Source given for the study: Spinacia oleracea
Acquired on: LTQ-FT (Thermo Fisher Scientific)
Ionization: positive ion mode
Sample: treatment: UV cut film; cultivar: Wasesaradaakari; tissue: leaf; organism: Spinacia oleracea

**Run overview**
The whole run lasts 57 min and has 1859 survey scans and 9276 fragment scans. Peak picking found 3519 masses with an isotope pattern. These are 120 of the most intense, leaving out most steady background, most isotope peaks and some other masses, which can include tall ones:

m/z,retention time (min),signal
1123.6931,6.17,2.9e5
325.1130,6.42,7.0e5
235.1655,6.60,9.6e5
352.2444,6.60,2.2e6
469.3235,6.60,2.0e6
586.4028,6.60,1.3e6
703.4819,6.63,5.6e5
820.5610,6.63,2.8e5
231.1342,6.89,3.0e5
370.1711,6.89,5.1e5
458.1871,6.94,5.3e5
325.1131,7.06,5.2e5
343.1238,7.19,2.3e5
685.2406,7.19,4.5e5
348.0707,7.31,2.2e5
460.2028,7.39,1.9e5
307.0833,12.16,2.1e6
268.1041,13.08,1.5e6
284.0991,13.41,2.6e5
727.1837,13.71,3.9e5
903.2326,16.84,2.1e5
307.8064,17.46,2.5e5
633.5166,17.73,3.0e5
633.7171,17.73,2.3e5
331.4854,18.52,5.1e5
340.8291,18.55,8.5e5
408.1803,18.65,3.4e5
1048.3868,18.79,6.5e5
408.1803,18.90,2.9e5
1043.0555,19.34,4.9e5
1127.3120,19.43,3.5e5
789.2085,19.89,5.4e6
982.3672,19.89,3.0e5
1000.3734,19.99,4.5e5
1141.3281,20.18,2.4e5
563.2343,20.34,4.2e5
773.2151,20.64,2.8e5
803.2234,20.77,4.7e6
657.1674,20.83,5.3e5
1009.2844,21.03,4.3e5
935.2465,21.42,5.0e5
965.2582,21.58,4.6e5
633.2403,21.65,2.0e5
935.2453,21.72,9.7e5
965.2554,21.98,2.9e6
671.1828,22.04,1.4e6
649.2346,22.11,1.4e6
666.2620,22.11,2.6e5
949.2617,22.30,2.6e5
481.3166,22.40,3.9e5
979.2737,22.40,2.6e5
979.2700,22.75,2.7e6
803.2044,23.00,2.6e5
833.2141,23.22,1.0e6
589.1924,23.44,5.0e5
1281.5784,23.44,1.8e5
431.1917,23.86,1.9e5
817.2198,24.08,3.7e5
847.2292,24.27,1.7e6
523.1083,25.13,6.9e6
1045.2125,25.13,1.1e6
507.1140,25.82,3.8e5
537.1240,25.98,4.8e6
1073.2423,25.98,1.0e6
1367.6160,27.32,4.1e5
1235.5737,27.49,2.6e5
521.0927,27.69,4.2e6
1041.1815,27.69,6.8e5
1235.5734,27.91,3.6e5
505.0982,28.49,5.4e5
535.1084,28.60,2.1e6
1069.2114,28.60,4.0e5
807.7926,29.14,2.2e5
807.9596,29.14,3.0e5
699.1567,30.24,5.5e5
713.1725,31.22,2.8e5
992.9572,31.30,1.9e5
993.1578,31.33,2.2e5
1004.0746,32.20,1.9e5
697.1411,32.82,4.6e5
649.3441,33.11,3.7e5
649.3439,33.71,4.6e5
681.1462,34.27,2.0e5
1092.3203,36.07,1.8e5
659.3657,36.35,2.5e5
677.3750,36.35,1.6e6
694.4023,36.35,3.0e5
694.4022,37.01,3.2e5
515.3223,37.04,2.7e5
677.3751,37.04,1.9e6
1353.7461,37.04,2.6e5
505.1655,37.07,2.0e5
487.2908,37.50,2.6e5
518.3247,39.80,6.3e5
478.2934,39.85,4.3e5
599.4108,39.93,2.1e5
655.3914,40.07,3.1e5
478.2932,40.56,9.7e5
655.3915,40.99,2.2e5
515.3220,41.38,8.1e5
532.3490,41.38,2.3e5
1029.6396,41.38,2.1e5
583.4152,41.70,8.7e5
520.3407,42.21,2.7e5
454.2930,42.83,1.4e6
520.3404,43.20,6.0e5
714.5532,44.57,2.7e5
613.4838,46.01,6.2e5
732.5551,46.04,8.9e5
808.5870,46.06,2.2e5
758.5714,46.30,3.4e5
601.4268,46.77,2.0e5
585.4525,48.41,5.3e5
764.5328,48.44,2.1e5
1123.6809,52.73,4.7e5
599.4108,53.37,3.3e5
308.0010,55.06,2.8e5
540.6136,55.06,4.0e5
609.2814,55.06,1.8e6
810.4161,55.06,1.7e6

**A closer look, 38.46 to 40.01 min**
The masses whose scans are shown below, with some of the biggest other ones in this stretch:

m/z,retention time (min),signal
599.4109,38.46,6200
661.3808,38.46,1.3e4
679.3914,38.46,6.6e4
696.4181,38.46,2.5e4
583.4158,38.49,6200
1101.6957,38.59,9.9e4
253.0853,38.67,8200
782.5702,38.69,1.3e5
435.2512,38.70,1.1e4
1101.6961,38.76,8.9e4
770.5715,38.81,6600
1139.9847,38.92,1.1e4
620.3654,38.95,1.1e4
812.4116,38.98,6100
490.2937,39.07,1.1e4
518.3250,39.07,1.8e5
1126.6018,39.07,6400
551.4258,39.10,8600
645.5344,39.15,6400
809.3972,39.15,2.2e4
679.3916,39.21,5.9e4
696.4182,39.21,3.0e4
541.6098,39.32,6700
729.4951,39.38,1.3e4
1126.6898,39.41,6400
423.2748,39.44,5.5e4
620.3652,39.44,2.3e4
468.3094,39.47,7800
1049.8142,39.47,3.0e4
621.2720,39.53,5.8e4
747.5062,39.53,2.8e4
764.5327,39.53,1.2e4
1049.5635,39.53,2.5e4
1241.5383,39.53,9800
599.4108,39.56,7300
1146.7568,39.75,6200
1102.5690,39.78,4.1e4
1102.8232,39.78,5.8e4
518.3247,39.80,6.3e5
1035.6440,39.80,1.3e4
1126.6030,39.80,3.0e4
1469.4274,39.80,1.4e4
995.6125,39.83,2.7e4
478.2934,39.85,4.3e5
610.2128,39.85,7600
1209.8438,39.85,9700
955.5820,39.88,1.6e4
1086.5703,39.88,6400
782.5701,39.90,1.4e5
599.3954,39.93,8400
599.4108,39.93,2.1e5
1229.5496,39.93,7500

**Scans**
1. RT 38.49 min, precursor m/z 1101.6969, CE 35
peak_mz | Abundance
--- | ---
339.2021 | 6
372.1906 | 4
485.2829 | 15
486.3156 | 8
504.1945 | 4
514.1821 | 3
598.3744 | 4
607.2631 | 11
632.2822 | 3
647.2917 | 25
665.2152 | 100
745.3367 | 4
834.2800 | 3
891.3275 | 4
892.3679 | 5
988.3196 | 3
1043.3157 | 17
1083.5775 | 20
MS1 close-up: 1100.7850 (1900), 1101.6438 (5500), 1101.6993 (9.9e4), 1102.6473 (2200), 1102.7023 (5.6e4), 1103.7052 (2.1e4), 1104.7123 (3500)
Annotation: Tentatively Aureobasidin A, CCC(C)C1NC(=O)C2CCCN2C(=O)C(Cc2ccccc2)N(C)C(=O)C(Cc2ccccc2)NC(=O)C(C(C)C)N(C)C(=O)C(C(C)CC)OC(=O)C(C(C)(C)O)N(C)C(=O)C(CC(C)C)NC(=O)C(C(C)C)N(C)C1=O or a related isomer (C60H92N8O11, [M+H]+). This scan alone may not settle the call.
Annotated peaks:
665.2152 C31H33N6O11+

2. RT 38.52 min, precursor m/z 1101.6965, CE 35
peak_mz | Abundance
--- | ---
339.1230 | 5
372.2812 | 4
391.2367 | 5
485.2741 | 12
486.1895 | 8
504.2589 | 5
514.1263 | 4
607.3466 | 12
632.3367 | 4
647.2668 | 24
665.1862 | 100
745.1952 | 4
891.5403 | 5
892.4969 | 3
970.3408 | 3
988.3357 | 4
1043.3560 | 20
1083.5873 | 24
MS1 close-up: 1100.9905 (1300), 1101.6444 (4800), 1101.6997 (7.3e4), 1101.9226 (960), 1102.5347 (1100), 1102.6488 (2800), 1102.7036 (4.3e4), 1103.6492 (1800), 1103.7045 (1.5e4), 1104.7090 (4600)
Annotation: Tentative composition C60H93N8O11+. This scan alone may not settle the call. Much of the strong signal is not assigned to this ion.

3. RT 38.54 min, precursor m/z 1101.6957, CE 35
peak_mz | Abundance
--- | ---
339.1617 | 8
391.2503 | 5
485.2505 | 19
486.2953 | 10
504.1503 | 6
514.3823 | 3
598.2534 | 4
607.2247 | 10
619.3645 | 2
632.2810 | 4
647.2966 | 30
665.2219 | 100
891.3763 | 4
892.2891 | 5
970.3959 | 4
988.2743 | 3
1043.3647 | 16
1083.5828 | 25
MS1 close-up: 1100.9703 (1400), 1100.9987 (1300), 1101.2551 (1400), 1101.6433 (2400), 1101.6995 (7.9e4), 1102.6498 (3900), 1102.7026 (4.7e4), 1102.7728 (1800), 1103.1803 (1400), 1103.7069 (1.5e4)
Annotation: Tentatively Aureobasidin A, CCC(C)C1NC(=O)C2CCCN2C(=O)C(Cc2ccccc2)N(C)C(=O)C(Cc2ccccc2)NC(=O)C(C(C)C)N(C)C(=O)C(C(C)CC)OC(=O)C(C(C)(C)O)N(C)C(=O)C(CC(C)C)NC(=O)C(C(C)C)N(C)C1=O or a related isomer (C60H92N8O11, [M+H]+).
Annotated peaks:
665.2219 C31H33N6O11+

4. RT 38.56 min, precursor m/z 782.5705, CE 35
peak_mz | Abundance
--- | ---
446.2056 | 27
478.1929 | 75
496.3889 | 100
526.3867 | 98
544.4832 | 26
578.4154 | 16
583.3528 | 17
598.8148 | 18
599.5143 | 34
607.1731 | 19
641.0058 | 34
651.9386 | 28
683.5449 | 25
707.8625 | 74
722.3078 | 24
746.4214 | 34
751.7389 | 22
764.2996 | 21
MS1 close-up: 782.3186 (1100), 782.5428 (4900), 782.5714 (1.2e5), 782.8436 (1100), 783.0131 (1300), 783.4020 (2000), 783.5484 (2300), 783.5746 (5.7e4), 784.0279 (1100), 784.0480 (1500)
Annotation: A weak lead: PC 36:4, C44H80NO8P, [M+H]+. Much of the strong signal is not assigned to this ion.

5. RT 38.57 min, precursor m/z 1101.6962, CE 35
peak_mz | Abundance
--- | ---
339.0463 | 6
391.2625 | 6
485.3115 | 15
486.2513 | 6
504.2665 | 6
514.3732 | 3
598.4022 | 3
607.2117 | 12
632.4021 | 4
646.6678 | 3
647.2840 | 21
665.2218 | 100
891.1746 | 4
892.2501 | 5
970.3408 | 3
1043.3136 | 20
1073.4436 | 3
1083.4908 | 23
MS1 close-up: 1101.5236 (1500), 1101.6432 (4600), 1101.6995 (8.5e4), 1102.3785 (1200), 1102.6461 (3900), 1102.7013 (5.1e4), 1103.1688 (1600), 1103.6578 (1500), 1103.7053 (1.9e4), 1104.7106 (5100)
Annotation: Tentatively Aureobasidin A, CCC(C)C1NC(=O)C2CCCN2C(=O)C(Cc2ccccc2)N(C)C(=O)C(Cc2ccccc2)NC(=O)C(C(C)C)N(C)C(=O)C(C(C)CC)OC(=O)C(C(C)(C)O)N(C)C(=O)C(CC(C)C)NC(=O)C(C(C)C)N(C)C1=O or a related isomer (C60H92N8O11, [M+H]+).
Annotated peaks:
665.2218 C31H33N6O11+

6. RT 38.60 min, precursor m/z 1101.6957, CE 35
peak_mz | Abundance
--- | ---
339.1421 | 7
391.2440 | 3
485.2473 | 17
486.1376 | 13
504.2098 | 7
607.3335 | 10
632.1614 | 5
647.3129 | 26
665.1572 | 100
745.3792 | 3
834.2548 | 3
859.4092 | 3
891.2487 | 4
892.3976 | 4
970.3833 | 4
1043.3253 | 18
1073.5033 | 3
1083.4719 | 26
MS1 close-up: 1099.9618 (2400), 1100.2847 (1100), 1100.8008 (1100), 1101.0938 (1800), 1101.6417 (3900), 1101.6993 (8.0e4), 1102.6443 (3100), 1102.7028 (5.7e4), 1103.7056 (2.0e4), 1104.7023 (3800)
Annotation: Tentative composition C60H93N8O11+. Much of the strong signal is not assigned to this ion.

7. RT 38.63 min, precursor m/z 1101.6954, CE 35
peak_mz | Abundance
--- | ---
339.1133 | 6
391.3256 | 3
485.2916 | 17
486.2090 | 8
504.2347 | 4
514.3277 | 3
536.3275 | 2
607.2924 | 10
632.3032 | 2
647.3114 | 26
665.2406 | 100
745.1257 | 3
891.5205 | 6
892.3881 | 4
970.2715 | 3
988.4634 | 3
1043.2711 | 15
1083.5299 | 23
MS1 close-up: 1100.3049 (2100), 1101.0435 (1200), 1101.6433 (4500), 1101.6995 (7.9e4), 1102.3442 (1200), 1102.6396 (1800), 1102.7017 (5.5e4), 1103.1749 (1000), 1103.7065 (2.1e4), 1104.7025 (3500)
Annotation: Tentatively Aureobasidin A, CCC(C)C1NC(=O)C2CCCN2C(=O)C(Cc2ccccc2)N(C)C(=O)C(Cc2ccccc2)NC(=O)C(C(C)C)N(C)C(=O)C(C(C)CC)OC(=O)C(C(C)(C)O)N(C)C(=O)C(CC(C)C)NC(=O)C(C(C)C)N(C)C1=O or a related isomer (C60H92N8O11, [M+H]+). This scan alone may not settle the call.
Annotated peaks:
665.2406 C33H37N4O11+
891.5205 C48H71N6O10+

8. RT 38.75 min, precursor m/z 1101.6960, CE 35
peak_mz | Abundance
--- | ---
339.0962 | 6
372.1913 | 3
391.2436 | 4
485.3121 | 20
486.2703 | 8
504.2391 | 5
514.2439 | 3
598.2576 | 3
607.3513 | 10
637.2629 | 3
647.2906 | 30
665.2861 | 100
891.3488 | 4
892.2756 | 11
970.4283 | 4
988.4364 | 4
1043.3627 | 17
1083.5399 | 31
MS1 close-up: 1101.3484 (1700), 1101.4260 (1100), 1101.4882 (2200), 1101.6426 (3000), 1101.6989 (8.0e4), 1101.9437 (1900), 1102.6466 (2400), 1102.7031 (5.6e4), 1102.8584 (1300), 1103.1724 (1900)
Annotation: Tentatively Aureobasidin A, CCC(C)C1NC(=O)C2CCCN2C(=O)C(Cc2ccccc2)N(C)C(=O)C(Cc2ccccc2)NC(=O)C(C(C)C)N(C)C(=O)C(C(C)CC)OC(=O)C(C(C)(C)O)N(C)C(=O)C(CC(C)C)NC(=O)C(C(C)C)N(C)C1=O or a related isomer (C60H92N8O11, [M+H]+).

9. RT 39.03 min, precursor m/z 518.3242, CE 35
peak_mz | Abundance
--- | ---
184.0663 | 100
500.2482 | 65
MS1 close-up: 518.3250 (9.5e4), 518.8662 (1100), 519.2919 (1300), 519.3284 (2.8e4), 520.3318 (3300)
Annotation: Tentative composition C26H49NO7P+. Likely class: Glycerophospholipids. This scan alone may not settle the call.

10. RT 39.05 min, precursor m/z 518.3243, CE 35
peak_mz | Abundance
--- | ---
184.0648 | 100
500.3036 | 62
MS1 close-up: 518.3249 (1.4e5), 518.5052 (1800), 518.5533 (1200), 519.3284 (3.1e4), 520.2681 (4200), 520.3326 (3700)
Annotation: Tentative composition C26H49NO7P+.

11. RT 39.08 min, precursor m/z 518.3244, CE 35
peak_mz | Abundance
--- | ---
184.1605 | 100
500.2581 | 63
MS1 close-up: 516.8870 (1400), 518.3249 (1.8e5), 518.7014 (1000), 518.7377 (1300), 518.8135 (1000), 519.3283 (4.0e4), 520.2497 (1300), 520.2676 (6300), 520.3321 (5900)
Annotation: Tentative composition C26H49NO7P+. This scan alone may not settle the call. Much of the strong signal is not assigned to this ion.

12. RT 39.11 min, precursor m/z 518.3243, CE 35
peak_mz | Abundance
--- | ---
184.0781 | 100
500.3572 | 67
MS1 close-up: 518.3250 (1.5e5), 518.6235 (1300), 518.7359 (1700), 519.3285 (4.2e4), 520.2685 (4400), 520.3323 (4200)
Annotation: Tentative composition C26H49NO7P+. This scan alone may not settle the call. Much of the strong signal is not assigned to this ion.

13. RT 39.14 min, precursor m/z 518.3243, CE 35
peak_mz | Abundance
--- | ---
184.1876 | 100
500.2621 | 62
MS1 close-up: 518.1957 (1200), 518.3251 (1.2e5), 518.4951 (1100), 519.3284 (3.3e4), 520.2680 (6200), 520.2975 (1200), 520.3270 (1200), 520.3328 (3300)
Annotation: Tentative composition C26H49NO7P+. This scan alone may not settle the call. Much of the strong signal is not assigned to this ion.

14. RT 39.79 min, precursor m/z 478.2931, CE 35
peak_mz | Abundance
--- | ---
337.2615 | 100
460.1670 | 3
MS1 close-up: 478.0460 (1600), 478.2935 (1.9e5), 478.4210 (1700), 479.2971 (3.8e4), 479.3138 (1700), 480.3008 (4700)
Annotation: A weak lead: LPE 18:2, C23H44NO7P, [M+H]+. This scan alone may not settle the call.

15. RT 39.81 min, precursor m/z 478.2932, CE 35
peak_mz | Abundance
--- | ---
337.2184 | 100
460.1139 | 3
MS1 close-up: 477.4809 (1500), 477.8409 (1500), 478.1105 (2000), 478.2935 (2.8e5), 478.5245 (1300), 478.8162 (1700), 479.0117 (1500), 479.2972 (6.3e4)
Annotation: Tentative composition C23H45NO7P+. This scan alone may not settle the call. Much of the strong signal is not assigned to this ion.

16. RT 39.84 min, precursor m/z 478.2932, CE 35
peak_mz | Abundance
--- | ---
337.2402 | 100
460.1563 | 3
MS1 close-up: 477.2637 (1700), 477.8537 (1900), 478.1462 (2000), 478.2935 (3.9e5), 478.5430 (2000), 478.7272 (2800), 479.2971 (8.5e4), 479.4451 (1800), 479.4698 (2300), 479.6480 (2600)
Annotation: Tentative composition C23H45NO7P+. This scan alone may not settle the call.
Annotated peaks:
337.2402 C20H33O4+

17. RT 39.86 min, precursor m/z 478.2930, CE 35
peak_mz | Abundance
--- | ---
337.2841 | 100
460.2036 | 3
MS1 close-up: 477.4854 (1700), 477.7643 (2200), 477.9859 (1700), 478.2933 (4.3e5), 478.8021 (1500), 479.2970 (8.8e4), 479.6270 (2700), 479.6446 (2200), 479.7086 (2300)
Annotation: Tentative composition C23H45NO7P+. This scan alone may not settle the call.
Annotated peaks:
337.2841 C18H42O3P+

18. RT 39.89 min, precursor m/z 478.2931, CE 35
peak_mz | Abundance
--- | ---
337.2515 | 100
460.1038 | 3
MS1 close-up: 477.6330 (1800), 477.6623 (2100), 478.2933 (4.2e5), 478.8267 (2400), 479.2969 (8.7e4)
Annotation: Tentative composition C23H45NO7P+. This scan alone may not settle the call.
Annotated peaks:
337.2515 C17H38O4P+

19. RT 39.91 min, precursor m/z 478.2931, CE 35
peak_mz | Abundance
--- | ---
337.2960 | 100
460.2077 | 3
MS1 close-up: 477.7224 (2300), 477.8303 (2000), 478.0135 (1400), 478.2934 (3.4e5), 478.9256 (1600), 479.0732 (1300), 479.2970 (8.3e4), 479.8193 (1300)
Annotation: A weak lead: LPE 18:2, C23H44NO7P, [M+H]+. This scan alone may not settle the call.

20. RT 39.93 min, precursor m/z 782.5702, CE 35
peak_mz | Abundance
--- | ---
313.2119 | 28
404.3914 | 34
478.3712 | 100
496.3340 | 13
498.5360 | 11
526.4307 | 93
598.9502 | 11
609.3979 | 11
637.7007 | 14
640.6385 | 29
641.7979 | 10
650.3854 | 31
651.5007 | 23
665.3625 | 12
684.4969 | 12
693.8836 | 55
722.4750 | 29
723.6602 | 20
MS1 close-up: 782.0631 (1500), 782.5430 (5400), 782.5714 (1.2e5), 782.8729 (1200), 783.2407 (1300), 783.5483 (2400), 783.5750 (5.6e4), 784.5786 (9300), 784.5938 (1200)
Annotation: Tentative composition C44H81NO8P+. This scan alone may not settle the call.

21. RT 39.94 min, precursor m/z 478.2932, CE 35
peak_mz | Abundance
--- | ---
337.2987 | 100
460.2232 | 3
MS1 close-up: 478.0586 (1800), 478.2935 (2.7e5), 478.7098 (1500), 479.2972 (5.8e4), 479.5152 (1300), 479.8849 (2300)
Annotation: A weak lead: LPE 18:2, C23H44NO7P, [M+H]+. This scan alone may not settle the call.

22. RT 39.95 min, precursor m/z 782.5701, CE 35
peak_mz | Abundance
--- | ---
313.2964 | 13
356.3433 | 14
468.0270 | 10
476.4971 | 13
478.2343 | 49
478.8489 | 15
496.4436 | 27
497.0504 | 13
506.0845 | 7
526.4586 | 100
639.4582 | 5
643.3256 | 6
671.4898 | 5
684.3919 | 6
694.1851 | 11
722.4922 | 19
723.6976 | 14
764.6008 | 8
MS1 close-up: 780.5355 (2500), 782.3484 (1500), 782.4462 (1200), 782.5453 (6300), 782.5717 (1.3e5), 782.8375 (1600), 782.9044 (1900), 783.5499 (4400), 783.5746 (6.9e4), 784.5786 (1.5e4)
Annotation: Tentative composition C44H81NO8P+. This scan alone may not settle the call.

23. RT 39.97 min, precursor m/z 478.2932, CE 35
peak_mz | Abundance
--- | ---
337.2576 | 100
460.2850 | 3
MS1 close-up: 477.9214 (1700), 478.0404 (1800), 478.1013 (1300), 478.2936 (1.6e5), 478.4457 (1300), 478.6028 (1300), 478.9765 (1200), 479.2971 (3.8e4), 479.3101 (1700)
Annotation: Tentative composition C23H45NO7P+. This scan alone may not settle the call.

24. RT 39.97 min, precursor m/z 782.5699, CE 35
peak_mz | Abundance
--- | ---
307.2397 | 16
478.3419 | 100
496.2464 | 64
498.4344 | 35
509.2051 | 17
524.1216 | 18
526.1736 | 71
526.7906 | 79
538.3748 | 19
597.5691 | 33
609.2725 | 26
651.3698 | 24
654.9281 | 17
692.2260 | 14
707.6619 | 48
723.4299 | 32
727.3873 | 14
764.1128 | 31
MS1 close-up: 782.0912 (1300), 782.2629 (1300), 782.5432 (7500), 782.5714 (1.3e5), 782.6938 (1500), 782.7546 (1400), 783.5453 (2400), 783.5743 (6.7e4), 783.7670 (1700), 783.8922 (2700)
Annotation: Tentative composition C44H81NO8P+. Much of the strong signal is not assigned to this ion.

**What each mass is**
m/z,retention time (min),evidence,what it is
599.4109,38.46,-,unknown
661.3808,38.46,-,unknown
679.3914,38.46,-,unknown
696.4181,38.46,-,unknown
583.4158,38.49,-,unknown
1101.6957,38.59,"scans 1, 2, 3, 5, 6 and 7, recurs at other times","tentatively Aureobasidin A or an isomer, C60H92N8O11 [M+H]+ (perhaps background, or a peak's tail)"
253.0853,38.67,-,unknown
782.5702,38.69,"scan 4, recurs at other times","tentatively PC 36:4, C44H80NO8P [M+H]+ (the spectrum may be mixed) (perhaps background, or a peak's tail)"
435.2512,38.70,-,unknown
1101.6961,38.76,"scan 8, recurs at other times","tentatively Aureobasidin A or an isomer, C60H92N8O11 [M+H]+ (perhaps background, or a peak's tail)"
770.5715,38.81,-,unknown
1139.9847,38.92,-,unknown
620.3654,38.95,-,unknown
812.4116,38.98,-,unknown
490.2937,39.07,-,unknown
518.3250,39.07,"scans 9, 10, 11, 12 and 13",tentatively C26H49NO7P+
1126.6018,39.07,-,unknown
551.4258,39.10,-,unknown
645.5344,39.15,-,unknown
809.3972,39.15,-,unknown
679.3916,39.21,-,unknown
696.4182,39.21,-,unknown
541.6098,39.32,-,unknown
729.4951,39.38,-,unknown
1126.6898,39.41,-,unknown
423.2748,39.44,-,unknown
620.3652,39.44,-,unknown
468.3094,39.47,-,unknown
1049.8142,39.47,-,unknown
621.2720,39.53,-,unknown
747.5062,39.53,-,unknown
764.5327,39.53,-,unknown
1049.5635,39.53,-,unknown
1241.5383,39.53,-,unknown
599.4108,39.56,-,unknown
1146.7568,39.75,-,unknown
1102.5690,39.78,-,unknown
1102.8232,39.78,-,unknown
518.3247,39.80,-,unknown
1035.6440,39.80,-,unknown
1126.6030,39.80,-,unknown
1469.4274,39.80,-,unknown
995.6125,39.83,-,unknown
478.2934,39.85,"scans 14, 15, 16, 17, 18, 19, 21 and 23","tentatively LPE 18:2, C23H44NO7P [M+H]+"
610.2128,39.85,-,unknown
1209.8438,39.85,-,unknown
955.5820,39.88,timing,probably [2M+H]+ of the molecule that gives 478.2934 (tentatively LPE 18:2)
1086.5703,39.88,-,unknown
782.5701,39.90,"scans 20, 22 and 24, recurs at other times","tentatively C44H81NO8P+ (perhaps background, or a peak's tail)"
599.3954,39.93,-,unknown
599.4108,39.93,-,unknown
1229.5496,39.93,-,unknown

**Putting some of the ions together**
- At 39.85 min, 2 masses probably come from one molecule, tentatively LPE 18:2 (C23H44NO7P): 478.2934 [M+H]+ and 955.5820 [2M+H]+.